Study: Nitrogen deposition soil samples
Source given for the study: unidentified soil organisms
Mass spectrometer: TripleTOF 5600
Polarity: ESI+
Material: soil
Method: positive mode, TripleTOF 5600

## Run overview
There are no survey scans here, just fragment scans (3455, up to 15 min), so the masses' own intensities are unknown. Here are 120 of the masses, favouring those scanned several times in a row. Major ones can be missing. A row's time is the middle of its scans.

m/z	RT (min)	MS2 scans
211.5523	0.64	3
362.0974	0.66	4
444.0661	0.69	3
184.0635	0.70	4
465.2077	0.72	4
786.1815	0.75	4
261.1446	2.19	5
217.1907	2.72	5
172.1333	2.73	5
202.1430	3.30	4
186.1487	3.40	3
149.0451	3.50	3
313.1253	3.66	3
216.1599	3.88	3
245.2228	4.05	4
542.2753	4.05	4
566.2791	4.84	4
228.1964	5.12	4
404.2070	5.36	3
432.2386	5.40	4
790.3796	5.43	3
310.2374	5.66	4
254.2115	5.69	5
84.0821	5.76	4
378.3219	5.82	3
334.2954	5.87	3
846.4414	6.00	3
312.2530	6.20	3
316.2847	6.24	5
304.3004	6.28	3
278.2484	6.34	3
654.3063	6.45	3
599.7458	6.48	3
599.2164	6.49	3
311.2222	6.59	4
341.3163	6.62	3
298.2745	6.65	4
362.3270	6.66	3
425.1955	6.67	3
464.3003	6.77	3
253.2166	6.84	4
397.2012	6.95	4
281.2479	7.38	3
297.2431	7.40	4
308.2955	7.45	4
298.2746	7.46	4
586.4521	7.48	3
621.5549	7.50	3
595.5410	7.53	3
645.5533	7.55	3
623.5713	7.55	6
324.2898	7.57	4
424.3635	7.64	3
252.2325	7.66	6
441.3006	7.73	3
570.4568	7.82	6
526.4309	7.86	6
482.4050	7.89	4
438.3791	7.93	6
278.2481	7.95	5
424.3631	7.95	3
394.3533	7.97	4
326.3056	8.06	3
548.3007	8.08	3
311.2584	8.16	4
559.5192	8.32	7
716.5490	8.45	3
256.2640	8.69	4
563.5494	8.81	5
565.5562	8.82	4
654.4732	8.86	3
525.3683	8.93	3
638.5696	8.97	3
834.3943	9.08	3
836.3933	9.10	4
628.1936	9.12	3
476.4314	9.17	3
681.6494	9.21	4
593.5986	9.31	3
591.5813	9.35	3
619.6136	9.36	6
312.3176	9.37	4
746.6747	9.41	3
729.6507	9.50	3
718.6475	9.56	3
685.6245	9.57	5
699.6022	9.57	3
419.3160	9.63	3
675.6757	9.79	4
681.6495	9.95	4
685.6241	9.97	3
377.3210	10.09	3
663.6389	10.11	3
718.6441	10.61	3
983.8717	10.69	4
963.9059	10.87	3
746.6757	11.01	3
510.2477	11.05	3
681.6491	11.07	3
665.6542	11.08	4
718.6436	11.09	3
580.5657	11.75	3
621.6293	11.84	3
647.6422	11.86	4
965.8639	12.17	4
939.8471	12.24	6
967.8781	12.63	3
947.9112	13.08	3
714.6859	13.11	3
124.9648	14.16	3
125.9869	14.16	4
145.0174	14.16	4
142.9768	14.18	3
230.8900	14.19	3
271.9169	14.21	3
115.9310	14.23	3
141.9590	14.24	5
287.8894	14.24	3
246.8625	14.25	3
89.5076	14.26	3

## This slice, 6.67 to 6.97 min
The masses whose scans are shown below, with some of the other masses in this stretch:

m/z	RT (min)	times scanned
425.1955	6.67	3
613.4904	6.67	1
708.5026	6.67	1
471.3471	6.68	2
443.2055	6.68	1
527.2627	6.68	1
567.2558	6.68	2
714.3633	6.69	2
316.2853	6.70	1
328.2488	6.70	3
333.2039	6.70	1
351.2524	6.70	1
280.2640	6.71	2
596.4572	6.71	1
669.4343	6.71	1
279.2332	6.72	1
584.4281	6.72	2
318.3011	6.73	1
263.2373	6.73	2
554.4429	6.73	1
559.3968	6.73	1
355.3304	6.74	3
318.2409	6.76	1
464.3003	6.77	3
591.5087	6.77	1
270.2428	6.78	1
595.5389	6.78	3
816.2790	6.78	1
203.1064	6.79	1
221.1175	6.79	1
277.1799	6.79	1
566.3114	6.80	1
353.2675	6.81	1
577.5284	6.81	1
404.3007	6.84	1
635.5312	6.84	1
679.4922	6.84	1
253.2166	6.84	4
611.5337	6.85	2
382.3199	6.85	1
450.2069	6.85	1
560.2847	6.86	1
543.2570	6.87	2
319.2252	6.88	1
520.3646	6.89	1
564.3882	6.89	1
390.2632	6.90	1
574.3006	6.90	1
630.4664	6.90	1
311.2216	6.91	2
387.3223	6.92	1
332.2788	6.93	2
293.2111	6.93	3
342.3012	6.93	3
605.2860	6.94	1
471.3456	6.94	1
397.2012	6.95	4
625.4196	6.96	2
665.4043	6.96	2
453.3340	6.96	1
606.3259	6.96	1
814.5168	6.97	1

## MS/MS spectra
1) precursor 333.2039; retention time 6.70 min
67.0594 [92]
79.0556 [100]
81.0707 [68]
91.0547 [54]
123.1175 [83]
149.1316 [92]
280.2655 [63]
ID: Ion formula probably C18H30NaO4+. Another ion of the same compound would help confirm this.
Assigned peaks: 79.0556 = C6H7+; 81.0707 = C6H9+; 91.0547 = C7H7+; 123.1175 = C9H15+

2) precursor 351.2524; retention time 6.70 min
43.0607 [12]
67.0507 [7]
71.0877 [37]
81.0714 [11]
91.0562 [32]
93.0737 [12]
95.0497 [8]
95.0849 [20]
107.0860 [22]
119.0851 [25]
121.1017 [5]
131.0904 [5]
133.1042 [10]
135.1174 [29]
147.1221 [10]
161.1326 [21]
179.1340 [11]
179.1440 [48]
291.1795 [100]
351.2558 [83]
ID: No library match. No confident formula. Small ions: 135.1174 C10H15+, 107.0860 C8H11+, 81.0714 C6H9+.

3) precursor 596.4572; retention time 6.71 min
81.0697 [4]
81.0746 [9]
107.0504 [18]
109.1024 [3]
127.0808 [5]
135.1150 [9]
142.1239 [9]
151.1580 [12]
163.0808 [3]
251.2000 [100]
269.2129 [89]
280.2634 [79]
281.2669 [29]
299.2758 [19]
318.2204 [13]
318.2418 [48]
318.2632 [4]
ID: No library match. No confident formula. Small ions: 142.1239 C8H16NO+, 107.0504 C7H7O+.

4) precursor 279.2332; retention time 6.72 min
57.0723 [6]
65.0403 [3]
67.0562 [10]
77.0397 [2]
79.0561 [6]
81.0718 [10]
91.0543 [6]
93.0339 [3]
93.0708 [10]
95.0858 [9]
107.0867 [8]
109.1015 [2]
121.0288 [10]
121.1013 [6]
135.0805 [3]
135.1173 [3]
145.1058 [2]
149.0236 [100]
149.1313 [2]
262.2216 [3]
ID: Composition C18H31O2+; not identified further. Much of the strong signal is not assigned to this ion.

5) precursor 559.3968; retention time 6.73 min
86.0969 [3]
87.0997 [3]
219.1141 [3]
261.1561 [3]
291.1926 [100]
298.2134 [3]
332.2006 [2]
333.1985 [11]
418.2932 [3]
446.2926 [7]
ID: Composition C32H56NaO6+; not identified further. Another ion of the same compound would help confirm this.
Assigned peaks: 291.1926 = C16H28NaO3+

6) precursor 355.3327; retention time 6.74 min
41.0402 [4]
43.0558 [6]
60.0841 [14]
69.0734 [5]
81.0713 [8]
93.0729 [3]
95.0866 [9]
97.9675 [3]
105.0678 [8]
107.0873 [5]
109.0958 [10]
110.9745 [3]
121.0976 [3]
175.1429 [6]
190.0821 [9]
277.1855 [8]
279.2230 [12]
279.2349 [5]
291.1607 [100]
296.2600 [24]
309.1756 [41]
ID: Ion formula probably C21H43N2O2+. This scan alone may not settle the call. Much of the strong signal is not assigned to this ion.

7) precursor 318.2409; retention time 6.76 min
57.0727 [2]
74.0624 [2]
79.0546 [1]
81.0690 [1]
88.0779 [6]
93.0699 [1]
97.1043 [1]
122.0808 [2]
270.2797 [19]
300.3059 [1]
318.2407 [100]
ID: Composition C18H33NNaO2+; not identified further. Another ion of the same compound would help confirm this.

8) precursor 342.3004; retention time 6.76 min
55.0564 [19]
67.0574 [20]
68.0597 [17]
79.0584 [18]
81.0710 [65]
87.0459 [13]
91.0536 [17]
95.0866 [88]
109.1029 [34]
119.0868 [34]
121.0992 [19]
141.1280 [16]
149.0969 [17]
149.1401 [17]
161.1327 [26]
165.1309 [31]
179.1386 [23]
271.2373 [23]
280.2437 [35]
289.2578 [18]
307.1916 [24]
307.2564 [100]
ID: Ion formula probably C20H40NO3+. Much of the strong signal is not assigned to this ion.

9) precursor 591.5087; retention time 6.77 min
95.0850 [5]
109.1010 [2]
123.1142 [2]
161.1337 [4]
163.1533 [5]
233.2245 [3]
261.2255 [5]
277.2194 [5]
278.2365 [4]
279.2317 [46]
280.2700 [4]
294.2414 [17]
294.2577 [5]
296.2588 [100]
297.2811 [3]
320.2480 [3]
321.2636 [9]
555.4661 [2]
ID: Ion formula probably C36H67N2O4+. Another ion of the same compound would help confirm this.
Assigned peaks: 95.0850 = C7H11+; 161.1337 = C12H17+; 279.2317 = C18H31O2+; 294.2414 = C18H32NO2+; 296.2588 = C18H34NO2+

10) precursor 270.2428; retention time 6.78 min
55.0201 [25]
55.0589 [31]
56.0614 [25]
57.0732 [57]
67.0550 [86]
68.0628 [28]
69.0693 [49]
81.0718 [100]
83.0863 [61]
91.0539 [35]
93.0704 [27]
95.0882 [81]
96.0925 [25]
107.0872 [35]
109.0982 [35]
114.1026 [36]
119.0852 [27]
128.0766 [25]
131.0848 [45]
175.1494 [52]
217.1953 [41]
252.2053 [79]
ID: Ion formula probably C16H32NO2+.

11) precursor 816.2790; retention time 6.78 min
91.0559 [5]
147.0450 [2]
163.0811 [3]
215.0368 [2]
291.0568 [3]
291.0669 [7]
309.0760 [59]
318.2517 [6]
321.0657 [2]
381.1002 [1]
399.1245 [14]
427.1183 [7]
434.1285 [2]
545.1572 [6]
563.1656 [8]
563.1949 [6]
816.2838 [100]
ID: Ion formula probably C50H42NO10+.
Assigned peaks: 291.0669 = C18H11O4+; 309.0760 = C18H13O5+; 399.1245 = C25H19O5+; 427.1183 = C26H19O6+; 563.1656 = C41H23O3+; 563.1949 = C31H31O10+; 816.2838 = precursor
Possible structures for C50H38O10 [M+NH4]+ (probability): O=C(Cc1ccccc1)Oc1c(OC(=O)Cc2ccccc2)c(-c2ccc(O)cc2)c(OC(=O)Cc2ccccc2)c(OC(=O)Cc2ccccc2)c1-c1ccc(O)cc1, p=0.51; not listed, p=0.49

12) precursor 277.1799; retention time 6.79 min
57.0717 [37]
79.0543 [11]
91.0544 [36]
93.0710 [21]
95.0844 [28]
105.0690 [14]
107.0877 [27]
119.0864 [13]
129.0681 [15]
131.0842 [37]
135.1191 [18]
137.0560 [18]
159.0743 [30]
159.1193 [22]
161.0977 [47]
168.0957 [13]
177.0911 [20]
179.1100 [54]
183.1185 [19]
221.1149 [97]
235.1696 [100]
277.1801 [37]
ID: Composition C17H25O3+; not identified further. This scan alone may not settle the call.

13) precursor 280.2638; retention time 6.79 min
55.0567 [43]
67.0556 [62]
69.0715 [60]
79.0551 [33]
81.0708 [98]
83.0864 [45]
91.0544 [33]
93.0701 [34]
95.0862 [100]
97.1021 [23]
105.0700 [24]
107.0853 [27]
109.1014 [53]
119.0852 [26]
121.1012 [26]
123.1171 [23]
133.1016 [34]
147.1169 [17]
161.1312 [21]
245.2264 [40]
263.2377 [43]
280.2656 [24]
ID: Tentatively the lipid FA 18:2 amide (C18H33NO, [M+H]+).
Assigned peaks: 67.0556 = C5H7+; 69.0715 = C5H9+; 79.0551 = C6H7+; 81.0708 = C6H9+; 83.0864 = C6H11+; 91.0544 = C7H7+; 93.0701 = C7H9+; 95.0862 = C7H11+; 97.1021 = C7H13+; 105.0700 = C8H9+; 107.0853 = C8H11+; 109.1014 = C8H13+; 119.0852 = C9H11+; 121.1012 = C9H13+; 123.1171 = C9H15+; 133.1016 = C10H13+; 147.1169 = C11H15+; 245.2264 = C18H29+ loss of H2O + NH3; 263.2377 = C18H31O+ loss of NH3; 280.2656 = precursor

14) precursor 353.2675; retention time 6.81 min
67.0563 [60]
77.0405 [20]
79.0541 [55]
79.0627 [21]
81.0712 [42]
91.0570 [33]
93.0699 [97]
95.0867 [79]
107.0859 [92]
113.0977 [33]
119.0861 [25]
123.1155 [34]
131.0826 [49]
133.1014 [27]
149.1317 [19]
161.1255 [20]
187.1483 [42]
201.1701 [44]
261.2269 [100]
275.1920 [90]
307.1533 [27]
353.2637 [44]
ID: Likely formula C21H36O4 ([M+H]+, ion C21H37O4+).
Assigned peaks: 79.0541 = C6H7+; 81.0712 = C6H9+; 93.0699 = C7H9+; 95.0867 = C7H11+; 107.0859 = C8H11+; 113.0977 = C7H13O+; 119.0861 = C9H11+; 133.1014 = C10H13+; 149.1317 = C11H17+; 187.1483 = C14H19+

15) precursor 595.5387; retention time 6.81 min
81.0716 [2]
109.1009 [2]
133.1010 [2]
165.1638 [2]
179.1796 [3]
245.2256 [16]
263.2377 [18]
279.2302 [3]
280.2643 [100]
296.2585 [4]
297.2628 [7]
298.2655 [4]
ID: Ion formula probably C36H71N2O4+.
Assigned peaks: 245.2256 = C18H29+; 263.2377 = C18H31O+; 280.2643 = C18H34NO+

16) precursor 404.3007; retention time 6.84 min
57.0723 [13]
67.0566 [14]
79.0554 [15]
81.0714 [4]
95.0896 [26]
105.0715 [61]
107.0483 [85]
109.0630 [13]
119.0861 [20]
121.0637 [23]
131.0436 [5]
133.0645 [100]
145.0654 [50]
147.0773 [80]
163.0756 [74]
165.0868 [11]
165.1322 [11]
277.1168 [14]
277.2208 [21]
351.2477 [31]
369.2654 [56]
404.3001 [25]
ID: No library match. No confident formula. Precursor loses H2O + NH3 to 369.2654. Small ions: 119.0861 C9H11+, 79.0554 C6H7+.

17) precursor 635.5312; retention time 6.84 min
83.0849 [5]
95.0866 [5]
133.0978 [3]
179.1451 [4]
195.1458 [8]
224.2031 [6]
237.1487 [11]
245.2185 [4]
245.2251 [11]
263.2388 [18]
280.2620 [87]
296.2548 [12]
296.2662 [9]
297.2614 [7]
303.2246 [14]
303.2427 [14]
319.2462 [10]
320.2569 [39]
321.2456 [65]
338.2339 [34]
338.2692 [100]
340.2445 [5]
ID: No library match. No confident formula. Small ions: 95.0866 C7H11+, 83.0849 C6H11+.

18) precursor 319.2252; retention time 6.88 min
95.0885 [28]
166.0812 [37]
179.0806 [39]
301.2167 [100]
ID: Composition C18H32NaO3+; not identified further. Another ion of the same compound would help confirm this.

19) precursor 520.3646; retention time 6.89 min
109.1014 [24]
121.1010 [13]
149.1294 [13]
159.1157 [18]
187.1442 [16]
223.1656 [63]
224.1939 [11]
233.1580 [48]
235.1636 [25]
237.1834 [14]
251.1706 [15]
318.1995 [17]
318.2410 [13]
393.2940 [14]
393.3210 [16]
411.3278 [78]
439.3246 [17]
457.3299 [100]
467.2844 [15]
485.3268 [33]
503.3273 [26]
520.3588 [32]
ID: Ion formula probably C30H50NO6+.
Assigned peaks: 109.1014 = C8H13+; 121.1010 = C9H13+; 159.1157 = C12H15+; 237.1834 = C15H25O2+; 393.3210 = C21H45O6+; 411.3278 = C28H43O2+; 439.3246 = C29H43O3+; 457.3299 = C29H45O4+ loss of CH5NO2; 485.3268 = C30H45O5+ loss of H2O + NH3; 520.3588 = precursor

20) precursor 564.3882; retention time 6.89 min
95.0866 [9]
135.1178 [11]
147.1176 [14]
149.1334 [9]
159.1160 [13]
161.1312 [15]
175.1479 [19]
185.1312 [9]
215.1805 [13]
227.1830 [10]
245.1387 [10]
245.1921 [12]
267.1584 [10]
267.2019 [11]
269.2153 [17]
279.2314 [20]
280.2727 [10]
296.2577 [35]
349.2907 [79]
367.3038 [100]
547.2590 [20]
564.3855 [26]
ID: Ion formula probably C32H54NO7+.

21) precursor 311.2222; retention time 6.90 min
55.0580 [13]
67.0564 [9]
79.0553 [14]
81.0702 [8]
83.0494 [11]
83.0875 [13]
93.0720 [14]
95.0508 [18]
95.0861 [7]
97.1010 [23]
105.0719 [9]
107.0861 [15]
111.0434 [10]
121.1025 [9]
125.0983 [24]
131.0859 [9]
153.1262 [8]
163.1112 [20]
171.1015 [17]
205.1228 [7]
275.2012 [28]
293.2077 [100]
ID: Composition C18H31O4+; not identified further.

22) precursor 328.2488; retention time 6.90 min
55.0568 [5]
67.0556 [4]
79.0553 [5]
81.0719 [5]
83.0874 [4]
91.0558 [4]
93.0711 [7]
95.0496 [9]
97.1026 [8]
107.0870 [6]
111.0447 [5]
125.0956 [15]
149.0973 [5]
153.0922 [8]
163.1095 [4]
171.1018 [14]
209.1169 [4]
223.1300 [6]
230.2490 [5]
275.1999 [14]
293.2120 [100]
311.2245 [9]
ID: Composition C18H34NO4+; not identified further.
Assigned peaks: 67.0556 = C5H7+; 79.0553 = C6H7+; 93.0711 = C7H9+; 95.0496 = C6H7O+; 97.1026 = C7H13+; 107.0870 = C8H11+; 111.0447 = C6H7O2+; 125.0956 = C8H13O+; 149.0973 = C10H13O+; 153.0922 = C9H13O2+; 171.1018 = C9H15O3+; 230.2490 = C14H32NO+ loss of C4H2O3; 275.1999 = C18H27O2+ loss of 2 H2O + NH3; 293.2120 = C18H29O3+ loss of H2O + NH3; 311.2245 = C18H31O4+ loss of NH3

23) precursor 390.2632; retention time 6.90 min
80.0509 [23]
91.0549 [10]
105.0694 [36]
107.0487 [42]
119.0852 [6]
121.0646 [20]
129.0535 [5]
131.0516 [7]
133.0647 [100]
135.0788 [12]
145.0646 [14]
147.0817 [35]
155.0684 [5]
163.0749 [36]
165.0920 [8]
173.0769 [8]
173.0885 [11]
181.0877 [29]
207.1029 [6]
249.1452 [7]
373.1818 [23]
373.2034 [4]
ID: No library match. No confident formula. Small ions: 91.0549 C7H7+, 80.0509 C5H6N+.

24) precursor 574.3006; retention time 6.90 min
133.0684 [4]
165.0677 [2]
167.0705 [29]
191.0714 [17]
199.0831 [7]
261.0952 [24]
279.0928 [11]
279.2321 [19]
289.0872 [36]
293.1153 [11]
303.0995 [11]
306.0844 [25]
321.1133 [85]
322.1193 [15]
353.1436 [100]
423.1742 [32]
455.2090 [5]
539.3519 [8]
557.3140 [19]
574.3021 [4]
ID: Composition C31H44NO9+; not identified further.

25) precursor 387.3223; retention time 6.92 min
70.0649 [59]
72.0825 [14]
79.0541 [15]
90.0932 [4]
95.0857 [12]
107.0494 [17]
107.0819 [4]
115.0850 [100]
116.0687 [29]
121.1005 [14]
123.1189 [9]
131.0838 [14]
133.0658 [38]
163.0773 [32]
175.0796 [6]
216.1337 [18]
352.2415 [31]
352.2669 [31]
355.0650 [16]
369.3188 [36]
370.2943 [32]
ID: Ion formula probably C21H43N2O4+.

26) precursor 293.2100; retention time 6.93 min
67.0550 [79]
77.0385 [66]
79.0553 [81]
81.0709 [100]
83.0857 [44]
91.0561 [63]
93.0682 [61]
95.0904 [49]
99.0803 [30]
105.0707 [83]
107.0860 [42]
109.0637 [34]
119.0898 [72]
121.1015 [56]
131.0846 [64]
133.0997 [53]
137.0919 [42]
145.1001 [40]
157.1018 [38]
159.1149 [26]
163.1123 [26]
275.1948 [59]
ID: Composition C18H29O3+; not identified further.
Assigned peaks: 67.0550 = C5H7+; 77.0385 = C6H5+; 79.0553 = C6H7+; 81.0709 = C6H9+; 83.0857 = C6H11+; 99.0803 = C6H11O+; 105.0707 = C8H9+; 107.0860 = C8H11+; 109.0637 = C7H9O+; 121.1015 = C9H13+; 131.0846 = C10H11+; 145.1001 = C11H13+; 157.1018 = C12H13+; 163.1123 = C11H15O+

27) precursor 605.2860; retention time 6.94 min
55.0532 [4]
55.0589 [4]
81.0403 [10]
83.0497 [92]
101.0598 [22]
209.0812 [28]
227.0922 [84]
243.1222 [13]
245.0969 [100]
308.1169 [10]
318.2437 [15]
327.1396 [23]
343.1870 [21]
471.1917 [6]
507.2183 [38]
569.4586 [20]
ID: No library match. Formula candidates: C32H46O9P+, score 0.20.

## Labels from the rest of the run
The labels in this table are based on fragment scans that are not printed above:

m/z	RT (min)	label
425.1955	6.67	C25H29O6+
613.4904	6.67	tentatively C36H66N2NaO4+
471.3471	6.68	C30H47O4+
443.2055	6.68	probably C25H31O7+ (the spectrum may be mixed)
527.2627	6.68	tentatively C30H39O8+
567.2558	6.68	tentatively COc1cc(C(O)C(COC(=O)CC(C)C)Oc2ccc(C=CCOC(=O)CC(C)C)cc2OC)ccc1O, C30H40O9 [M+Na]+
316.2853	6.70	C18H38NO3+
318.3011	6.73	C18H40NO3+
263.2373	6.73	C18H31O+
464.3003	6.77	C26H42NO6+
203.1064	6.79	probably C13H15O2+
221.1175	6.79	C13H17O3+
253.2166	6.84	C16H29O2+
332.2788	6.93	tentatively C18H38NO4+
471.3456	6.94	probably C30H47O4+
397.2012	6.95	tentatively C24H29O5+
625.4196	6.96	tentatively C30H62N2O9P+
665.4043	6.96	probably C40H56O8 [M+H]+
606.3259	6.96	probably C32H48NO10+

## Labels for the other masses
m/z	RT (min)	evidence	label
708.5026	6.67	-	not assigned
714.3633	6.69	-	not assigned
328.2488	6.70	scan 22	C18H34NO4+
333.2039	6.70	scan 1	tentatively C18H30NaO4+
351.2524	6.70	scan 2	not assigned
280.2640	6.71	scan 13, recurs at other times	tentatively FA 18:2 amide, C18H33NO [M+H]+ (perhaps background, or a peak's tail)
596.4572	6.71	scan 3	not assigned
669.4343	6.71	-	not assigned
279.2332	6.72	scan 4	probably C18H31O2+ (the spectrum may be mixed)
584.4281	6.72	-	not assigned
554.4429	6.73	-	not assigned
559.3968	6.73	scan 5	probably C32H56NaO6+
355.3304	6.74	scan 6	tentatively C21H43N2O2+ (the spectrum may be mixed)
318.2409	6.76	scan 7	probably C18H33NNaO2+
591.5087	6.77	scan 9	tentatively C36H67N2O4+
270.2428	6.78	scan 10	tentatively C16H32NO2+
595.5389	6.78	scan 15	tentatively C36H71N2O4+
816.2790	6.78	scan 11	tentatively C50H42NO10+
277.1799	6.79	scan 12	probably C17H25O3+
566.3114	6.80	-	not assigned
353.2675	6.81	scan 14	probably C21H36O4 [M+H]+
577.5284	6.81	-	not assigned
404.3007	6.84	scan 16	not assigned
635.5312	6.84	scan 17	not assigned
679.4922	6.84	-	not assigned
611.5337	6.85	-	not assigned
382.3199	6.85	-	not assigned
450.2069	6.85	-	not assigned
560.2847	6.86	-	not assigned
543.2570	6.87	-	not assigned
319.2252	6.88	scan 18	probably C18H32NaO3+
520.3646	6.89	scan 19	tentatively C30H50NO6+
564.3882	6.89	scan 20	tentatively C32H54NO7+
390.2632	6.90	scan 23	not assigned
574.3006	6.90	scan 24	probably C31H44NO9+
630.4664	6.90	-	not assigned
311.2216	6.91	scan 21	probably C18H31O4+
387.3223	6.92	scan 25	tentatively C21H43N2O4+
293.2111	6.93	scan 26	C18H29O3+
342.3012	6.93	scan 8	tentatively C20H40NO3+ (the spectrum may be mixed)
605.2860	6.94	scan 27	not assigned
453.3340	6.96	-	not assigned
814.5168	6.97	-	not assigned